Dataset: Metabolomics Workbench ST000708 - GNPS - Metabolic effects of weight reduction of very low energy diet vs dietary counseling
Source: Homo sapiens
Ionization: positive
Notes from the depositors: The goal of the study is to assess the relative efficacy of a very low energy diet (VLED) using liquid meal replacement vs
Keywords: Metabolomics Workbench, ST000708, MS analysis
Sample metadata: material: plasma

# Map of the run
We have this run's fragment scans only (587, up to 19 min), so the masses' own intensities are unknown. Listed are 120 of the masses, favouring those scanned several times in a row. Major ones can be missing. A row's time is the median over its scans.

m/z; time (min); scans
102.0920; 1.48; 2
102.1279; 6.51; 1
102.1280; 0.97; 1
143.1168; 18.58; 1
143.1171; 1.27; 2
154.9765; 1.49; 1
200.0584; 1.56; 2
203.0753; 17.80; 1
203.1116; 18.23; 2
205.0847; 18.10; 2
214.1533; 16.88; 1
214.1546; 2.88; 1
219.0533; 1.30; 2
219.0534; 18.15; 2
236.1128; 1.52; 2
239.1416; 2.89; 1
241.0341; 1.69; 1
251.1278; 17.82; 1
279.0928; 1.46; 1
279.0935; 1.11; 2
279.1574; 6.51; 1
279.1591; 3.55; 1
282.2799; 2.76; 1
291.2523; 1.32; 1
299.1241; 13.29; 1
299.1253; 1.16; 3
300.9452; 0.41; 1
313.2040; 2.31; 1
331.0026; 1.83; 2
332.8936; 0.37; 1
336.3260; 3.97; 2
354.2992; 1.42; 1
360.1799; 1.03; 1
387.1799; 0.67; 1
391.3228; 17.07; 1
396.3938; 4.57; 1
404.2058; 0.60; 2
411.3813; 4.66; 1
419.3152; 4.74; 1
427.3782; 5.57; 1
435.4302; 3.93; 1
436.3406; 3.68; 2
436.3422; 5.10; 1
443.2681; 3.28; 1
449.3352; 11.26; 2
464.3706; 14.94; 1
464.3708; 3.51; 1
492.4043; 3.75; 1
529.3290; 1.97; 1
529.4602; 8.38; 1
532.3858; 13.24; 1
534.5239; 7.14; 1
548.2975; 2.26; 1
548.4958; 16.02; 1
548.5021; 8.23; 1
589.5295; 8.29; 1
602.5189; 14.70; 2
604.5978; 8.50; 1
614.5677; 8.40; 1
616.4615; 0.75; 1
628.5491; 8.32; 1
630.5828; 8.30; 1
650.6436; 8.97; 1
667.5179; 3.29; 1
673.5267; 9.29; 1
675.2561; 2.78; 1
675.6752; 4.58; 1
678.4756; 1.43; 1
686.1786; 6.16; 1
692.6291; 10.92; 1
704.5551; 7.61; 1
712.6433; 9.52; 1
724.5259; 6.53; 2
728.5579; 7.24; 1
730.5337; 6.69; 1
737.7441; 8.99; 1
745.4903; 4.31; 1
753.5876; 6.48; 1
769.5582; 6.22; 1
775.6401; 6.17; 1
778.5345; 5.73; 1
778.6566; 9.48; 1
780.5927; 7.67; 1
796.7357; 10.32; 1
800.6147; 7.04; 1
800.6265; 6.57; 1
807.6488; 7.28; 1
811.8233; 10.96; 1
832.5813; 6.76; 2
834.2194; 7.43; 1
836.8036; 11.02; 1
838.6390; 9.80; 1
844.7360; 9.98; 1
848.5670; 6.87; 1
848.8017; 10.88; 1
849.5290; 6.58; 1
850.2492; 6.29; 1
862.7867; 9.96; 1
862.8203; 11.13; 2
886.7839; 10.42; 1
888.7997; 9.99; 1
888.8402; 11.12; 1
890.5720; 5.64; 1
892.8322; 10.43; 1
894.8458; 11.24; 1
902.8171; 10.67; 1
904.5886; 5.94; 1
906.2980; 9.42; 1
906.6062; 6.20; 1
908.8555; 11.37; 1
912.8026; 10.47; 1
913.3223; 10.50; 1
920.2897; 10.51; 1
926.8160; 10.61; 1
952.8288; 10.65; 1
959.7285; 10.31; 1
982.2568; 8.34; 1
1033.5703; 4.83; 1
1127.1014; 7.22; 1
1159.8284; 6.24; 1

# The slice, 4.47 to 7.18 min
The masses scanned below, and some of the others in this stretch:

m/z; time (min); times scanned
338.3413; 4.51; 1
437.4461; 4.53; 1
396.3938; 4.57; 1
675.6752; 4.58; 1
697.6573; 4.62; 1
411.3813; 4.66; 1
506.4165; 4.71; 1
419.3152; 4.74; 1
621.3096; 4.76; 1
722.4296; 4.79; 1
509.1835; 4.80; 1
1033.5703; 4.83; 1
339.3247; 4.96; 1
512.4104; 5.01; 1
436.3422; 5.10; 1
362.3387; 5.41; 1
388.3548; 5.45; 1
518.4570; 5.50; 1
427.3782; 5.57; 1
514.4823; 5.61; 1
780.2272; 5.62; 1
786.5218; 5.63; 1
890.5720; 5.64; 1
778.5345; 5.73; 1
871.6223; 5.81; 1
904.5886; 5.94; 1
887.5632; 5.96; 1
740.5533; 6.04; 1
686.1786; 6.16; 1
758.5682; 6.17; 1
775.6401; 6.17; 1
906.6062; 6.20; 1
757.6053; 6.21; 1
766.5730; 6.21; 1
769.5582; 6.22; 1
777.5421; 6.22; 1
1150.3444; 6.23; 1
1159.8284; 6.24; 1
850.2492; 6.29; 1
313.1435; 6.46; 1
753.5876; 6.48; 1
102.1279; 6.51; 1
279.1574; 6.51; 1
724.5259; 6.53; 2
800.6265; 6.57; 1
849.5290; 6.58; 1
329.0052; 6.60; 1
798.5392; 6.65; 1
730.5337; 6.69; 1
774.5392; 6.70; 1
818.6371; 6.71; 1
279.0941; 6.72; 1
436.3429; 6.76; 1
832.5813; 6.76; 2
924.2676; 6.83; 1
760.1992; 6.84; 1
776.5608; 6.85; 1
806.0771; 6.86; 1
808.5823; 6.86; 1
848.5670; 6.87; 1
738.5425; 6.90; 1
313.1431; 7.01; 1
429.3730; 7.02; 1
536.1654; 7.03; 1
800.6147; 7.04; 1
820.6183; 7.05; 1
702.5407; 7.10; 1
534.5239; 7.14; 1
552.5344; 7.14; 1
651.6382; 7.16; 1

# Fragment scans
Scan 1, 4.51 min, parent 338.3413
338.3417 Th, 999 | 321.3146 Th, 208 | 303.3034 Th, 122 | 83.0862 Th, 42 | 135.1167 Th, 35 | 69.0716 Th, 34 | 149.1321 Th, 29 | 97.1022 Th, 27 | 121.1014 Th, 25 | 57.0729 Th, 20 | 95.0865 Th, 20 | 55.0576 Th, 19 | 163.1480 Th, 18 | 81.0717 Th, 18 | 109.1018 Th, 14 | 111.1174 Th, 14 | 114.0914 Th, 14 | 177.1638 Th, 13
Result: Ion formula C22H44NO+; adduct and structure open. Likely class: Fatty Acyls.
Peaks:
- 338.3417 C22H44NO+ precursor
- 321.3146 C22H41O+ (loss of NH3)
- 303.3034 C22H39+ (loss of H2O + NH3)
- 177.1638 C13H21+
- 163.1480 C12H19+
- 149.1321 C11H17+
- 135.1167 C10H15+
- 121.1014 C9H13+
- 114.0914 C6H12NO+
- 111.1174 C8H15+
- 109.1018 C8H13+
- 97.1022 C7H13+
- 95.0865 C7H11+
- 83.0862 C6H11+

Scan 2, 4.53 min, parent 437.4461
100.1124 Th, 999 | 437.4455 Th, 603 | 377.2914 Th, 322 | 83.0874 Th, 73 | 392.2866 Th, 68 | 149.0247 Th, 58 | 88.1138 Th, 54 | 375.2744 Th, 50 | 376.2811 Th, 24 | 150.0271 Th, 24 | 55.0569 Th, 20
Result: Ion C28H57N2O+, likely [M+H]+ of C28H56N2O; structure open.
Peaks:
- 437.4455 C28H57N2O+ precursor
- 100.1124 C6H14N+

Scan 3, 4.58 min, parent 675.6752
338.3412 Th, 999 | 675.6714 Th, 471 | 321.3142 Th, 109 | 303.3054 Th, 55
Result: Ion formula C44H87N2O2+; adduct and structure open. Likely class: Fatty Acyls.
Peaks:
- 675.6714 C44H87N2O2+ precursor
- 338.3412 C22H44NO+
- 321.3142 C22H41O+
- 303.3054 C22H39+

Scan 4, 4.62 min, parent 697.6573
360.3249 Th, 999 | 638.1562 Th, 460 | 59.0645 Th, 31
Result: Ion formula probably C44H86N2NaO2+. This scan alone may not settle the call.

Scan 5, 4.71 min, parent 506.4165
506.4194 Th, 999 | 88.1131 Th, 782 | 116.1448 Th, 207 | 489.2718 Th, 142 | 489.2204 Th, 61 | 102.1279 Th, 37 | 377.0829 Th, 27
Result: Fragments with one fitting formula: 88.1131 C5H14N+. Tentative formulas, best first: C31H56NO4+ 0.15.

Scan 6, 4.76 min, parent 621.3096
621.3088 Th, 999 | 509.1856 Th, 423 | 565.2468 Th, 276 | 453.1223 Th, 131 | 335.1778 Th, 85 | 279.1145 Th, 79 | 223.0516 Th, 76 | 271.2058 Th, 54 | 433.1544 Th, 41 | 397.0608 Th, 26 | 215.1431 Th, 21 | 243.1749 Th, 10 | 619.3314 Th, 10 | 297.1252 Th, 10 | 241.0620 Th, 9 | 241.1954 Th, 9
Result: Ion C33H51O7P2+, likely [M+H]+ of C33H50O7P2; structure open. Likely class: Benzene and substituted derivatives.
Peaks:
- 621.3088 C33H51O7P2+ precursor
- 565.2468 C29H43O7P2+ (loss of C4H8)
- 509.1856 C25H35O7P2+
- 453.1223 C21H27O7P2+
- 433.1544 C19H31O7P2+
- 397.0608 C17H19O7P2+
- 279.1145 C15H20O3P+
- 271.2058 C19H27O+
- 223.0516 C11H12O3P+
- 215.1431 C15H19O+

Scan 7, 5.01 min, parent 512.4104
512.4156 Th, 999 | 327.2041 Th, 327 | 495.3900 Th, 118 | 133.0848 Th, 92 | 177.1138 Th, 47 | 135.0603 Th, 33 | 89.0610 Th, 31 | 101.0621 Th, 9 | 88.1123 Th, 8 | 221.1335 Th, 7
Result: Ion C26H58NO8+, likely [M+NH4]+ of C26H54O8; structure open.

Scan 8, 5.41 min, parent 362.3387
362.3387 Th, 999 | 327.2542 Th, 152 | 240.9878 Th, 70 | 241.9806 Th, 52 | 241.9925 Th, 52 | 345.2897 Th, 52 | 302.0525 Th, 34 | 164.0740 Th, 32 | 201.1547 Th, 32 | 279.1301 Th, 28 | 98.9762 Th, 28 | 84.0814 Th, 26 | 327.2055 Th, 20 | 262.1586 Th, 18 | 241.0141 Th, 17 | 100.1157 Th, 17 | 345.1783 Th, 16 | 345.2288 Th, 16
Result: Fragments with one fitting formula: 84.0814 C5H10N+.

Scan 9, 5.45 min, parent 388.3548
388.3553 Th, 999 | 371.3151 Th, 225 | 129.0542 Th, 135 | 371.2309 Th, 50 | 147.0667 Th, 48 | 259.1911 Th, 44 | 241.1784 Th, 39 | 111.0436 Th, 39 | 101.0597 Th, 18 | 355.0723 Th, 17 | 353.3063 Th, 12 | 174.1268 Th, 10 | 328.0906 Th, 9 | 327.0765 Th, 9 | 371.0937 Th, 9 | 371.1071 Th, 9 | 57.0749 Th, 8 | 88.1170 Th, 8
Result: Ion formula C24H47NNaO+; adduct and structure open. Another ion of the same compound would help confirm this.

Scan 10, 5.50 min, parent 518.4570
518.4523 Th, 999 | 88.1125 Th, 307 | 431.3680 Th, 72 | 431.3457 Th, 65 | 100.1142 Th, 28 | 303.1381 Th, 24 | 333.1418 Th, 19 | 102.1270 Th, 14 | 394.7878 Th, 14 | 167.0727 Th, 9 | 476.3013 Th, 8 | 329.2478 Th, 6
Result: Fragments with one fitting formula: 88.1125 C5H14N+. Tentative formulas, best first: C33H60NO3+ 0.34.

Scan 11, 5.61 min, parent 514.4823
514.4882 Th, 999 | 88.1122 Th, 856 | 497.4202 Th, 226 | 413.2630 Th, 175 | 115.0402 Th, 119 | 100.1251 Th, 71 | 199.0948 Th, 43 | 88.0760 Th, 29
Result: Fragments with one fitting formula: 88.1122 C5H14N+. Tentative formulas, best first: C31H64NO4+ 0.20.

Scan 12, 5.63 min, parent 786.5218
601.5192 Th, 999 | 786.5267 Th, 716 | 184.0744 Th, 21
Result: Ion formula probably C42H77NO10P+.
Peaks:
- 786.5267 C42H77NO10P+ precursor
- 601.5192 C39H69O4+

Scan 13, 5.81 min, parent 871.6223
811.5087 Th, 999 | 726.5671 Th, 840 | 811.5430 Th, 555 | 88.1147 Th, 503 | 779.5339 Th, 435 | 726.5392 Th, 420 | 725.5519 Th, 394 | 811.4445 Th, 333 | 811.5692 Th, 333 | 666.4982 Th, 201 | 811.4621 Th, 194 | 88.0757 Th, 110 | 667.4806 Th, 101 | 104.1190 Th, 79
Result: Fragments with one fitting formula: 104.1190 C4H14N3+, 88.0757 C4H10NO+.

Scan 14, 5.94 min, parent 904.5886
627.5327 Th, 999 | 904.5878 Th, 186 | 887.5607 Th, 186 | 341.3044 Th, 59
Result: Ion C47H87NO13P+, likely [M+NH4]+ of C47H83O13P; structure open. Likely class: Glycerophospholipids.
Peaks:
- 904.5878 C47H87NO13P+ precursor
- 887.5607 C47H84O13P+ (loss of NH3)
- 627.5327 C41H71O4+
- 341.3044 C21H41O3+

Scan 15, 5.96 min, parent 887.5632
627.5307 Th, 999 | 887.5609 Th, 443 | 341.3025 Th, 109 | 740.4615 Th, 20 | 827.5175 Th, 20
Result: Comes out with scan 14, and together they fit one molecule, C47H83O13P, as [M+NH4]+ there and [M+H]+ here. A weak lead: PI 38:4, C47H83O13P, [M+H]+.

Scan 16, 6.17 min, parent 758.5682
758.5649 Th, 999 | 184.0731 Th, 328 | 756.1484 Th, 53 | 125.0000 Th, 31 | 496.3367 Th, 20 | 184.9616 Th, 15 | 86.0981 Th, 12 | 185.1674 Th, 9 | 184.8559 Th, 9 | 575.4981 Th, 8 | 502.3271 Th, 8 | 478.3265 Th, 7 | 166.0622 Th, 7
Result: Lipid: PC 34:2 (C42H80NO8P, [M+H]+). Only the total of carbons and double bonds is known.
Peaks:
- 758.5649 C42H81NO8P+ precursor
- 496.3367 C24H51NO7P+
- 184.0731 C5H15NO4P+
- 125.0000 C2H6O4P+

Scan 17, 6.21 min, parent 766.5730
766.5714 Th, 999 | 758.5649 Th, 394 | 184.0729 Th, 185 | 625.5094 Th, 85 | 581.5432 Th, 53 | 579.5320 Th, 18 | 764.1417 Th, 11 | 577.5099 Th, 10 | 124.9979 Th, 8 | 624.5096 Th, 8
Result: Ion formula C44H81NO7P+; adduct and structure open.

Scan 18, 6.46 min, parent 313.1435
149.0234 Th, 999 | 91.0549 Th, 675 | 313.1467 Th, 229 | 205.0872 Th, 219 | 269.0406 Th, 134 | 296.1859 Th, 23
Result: Likely Benzyl butyl phthalate, CCCCOC(=O)c1ccccc1C(=O)OCc1ccccc1 or a close isomer (C19H20O4, [M+H]+).
Peaks:
- 313.1467 C19H21O4+ precursor
- 205.0872 C12H13O3+
- 149.0234 C8H5O3+
- 91.0549 C7H7+
Candidates for C19H20O4 [M+H]+, with the chance of each:
- 45% Benzyl butyl phthalate, CCCCOC(=O)c1ccccc1C(=O)OCc1ccccc1
- 55% other

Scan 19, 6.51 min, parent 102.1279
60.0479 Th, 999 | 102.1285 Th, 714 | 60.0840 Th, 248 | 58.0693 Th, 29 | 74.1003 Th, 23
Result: Ion formula probably C6H16N+. Some main peaks are unassigned, so the spectrum may be mixed.

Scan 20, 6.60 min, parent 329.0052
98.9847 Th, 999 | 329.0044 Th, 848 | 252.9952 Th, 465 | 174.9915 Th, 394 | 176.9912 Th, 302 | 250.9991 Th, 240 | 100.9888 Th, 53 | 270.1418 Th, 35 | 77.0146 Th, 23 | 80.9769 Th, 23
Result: Ion formula probably C9H19Cl3O4P+. The selected precursor is its M+2 isotope peak.

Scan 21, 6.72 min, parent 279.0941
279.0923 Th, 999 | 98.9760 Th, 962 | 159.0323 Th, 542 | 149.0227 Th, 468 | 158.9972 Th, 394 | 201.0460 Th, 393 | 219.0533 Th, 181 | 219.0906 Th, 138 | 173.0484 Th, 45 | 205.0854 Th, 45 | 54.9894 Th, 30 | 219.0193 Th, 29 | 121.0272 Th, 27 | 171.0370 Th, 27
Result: Ion formula C18H16OP+; adduct and structure open. Some main peaks are unassigned, so the spectrum may be mixed.

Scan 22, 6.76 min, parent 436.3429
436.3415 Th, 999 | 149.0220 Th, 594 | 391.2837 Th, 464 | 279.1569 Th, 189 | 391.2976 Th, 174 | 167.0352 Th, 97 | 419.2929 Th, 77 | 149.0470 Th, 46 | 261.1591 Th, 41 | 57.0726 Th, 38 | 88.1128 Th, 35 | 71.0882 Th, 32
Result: Neutral losses: C2H7N to 391.2837. Fragments with one fitting formula: 88.1128 C5H14N+.

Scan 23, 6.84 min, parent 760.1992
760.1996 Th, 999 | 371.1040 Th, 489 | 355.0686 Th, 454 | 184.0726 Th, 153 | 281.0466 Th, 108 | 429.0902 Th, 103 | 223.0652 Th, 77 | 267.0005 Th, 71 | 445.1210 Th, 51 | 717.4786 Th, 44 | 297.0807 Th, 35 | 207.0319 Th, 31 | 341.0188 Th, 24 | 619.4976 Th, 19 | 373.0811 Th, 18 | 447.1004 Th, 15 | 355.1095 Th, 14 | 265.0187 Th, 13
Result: Likely siloxane background ion. This scan alone may not settle the call.

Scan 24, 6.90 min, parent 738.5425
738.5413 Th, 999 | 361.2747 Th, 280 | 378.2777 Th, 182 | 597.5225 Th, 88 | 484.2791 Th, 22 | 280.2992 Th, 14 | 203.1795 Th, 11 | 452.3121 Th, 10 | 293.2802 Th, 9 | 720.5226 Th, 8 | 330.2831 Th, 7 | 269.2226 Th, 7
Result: Ion C42H77NO7P+, likely [M+H]+ of C42H76NO7P; structure open. Likely class: Glycerophospholipids.
Peaks:
- 738.5413 C42H77NO7P+ precursor
- 597.5225 C40H69O3+
- 484.2791 C25H43NO6P+
- 361.2747 C23H37O3+
- 280.2992 C19H38N+

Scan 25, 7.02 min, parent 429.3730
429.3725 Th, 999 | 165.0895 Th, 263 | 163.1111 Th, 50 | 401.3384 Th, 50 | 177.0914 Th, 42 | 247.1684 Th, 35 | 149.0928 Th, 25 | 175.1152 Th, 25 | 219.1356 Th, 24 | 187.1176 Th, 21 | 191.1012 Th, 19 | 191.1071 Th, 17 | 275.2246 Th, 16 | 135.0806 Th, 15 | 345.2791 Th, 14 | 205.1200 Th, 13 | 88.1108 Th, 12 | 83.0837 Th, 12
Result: Ion formula C29H49O2+; adduct and structure open.

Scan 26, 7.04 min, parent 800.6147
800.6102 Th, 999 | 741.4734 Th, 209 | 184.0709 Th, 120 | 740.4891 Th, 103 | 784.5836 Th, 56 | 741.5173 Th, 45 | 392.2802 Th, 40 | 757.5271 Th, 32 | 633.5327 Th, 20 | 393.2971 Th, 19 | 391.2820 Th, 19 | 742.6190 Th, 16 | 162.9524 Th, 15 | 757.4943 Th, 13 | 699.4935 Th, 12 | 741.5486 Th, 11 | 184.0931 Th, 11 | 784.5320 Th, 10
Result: Ion formula C45H87NO8P+; adduct and structure open.

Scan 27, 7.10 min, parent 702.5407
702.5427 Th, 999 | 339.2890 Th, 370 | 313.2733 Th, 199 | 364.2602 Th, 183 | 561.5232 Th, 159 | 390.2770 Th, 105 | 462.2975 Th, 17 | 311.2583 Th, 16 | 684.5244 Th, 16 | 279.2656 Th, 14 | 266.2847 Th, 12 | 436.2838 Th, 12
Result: Ion C39H77NO7P+, likely [M+H]+ of C39H76NO7P; structure open. Likely class: Glycerophospholipids.
Peaks:
- 702.5427 C39H77NO7P+ precursor
- 561.5232 C37H69O3+
- 462.2975 C23H45NO6P+
- 390.2770 C20H41NO4P+
- 364.2602 C18H39NO4P+
- 339.2890 C21H39O3+
- 313.2733 C19H37O3+
- 311.2583 C19H35O3+

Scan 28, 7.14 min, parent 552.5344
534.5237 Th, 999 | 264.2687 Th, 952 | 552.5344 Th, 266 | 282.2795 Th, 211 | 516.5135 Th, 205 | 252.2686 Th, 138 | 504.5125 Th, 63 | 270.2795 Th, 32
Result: Cer 18:1;O2/17:0, C35H69NO3, [M+H]+; ceramide by its class-specific fragments. Double-bond positions are not determined.
Peaks:
- 552.5344 C35H70NO3+ precursor
- 534.5237 C35H68NO2+ (loss of H2O)
- 516.5135 C35H66NO+ (loss of 2 H2O)
- 504.5125 C34H66NO+ (loss of CH4O2)
- 282.2795 C18H36NO+
- 264.2687 C18H34N+
- 252.2686 C17H34N+

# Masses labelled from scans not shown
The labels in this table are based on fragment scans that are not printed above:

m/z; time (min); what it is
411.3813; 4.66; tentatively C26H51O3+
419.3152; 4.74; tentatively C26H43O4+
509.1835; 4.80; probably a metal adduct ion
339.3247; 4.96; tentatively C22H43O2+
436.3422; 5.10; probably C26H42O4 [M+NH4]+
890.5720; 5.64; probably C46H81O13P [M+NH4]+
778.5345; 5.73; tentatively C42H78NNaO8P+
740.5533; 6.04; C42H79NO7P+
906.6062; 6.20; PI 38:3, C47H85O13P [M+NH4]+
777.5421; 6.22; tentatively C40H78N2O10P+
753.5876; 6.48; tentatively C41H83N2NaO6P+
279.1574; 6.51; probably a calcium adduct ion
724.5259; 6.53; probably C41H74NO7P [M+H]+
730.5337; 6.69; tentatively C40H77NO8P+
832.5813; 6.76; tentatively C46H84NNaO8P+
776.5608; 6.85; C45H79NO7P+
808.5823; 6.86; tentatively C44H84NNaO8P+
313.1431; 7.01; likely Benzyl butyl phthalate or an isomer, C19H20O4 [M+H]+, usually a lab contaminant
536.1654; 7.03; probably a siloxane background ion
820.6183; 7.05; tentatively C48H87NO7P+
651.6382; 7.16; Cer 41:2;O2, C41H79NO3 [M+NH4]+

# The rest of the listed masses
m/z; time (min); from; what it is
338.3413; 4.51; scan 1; C22H44NO+
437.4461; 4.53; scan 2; probably C28H56N2O [M+H]+
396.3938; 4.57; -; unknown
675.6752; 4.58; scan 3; C44H87N2O2+
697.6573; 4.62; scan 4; tentatively C44H86N2NaO2+
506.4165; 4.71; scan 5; unknown
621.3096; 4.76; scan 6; probably C33H50O7P2 [M+H]+
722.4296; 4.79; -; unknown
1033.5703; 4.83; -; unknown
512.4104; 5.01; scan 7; probably C26H54O8 [M+NH4]+
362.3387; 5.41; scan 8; unknown
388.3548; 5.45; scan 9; probably C24H47NNaO+
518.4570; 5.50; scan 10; unknown
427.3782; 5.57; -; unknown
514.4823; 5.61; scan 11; unknown
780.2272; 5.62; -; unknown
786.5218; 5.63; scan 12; tentatively C42H77NO10P+
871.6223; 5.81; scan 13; unknown
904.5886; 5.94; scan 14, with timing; probably [M+NH4]+ of the molecule that gives 887.5632 (tentatively PI 38:4)
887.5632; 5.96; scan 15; tentatively PI 38:4, C47H83O13P [M+H]+
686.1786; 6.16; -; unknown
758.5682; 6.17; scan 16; PC 34:2, C42H80NO8P [M+H]+
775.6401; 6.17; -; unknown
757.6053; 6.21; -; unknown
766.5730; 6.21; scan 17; probably C44H81NO7P+
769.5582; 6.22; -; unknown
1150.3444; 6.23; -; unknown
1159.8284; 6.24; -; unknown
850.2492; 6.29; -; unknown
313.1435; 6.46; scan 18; likely Benzyl butyl phthalate or an isomer, C19H20O4 [M+H]+, usually a lab contaminant
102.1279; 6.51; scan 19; tentatively C6H16N+ (the spectrum may be mixed)
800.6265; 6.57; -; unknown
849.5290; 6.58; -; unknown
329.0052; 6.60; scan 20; perhaps an isotope peak of C9H19Cl3O4P+
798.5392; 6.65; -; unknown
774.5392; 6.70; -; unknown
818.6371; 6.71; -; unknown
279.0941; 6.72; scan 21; probably C18H16OP+ (the spectrum may be mixed)
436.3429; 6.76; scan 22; unknown
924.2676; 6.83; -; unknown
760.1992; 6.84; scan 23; probably a siloxane background ion
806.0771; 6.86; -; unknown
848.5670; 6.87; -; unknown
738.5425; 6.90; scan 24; probably C42H76NO7P [M+H]+
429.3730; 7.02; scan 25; probably C29H49O2+
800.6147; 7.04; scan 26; probably C45H87NO8P+
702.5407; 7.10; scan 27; probably C39H76NO7P [M+H]+
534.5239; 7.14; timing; probably [M+H-H2O]+ of the molecule that gives 552.5344 (Cer 18:1;O2/17:0)
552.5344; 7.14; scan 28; Cer 18:1;O2/17:0, C35H69NO3 [M+H]+

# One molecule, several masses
- At 5.96 min, 2 masses probably come from one molecule, tentatively PI 38:4 (C47H83O13P): 887.5632 [M+H]+ and 904.5886 [M+NH4]+.
- At 7.14 min, 2 masses probably come from one molecule, Cer 18:1;O2/17:0 (C35H69NO3): 552.5344 [M+H]+ and 534.5239 [M+H-H2O]+.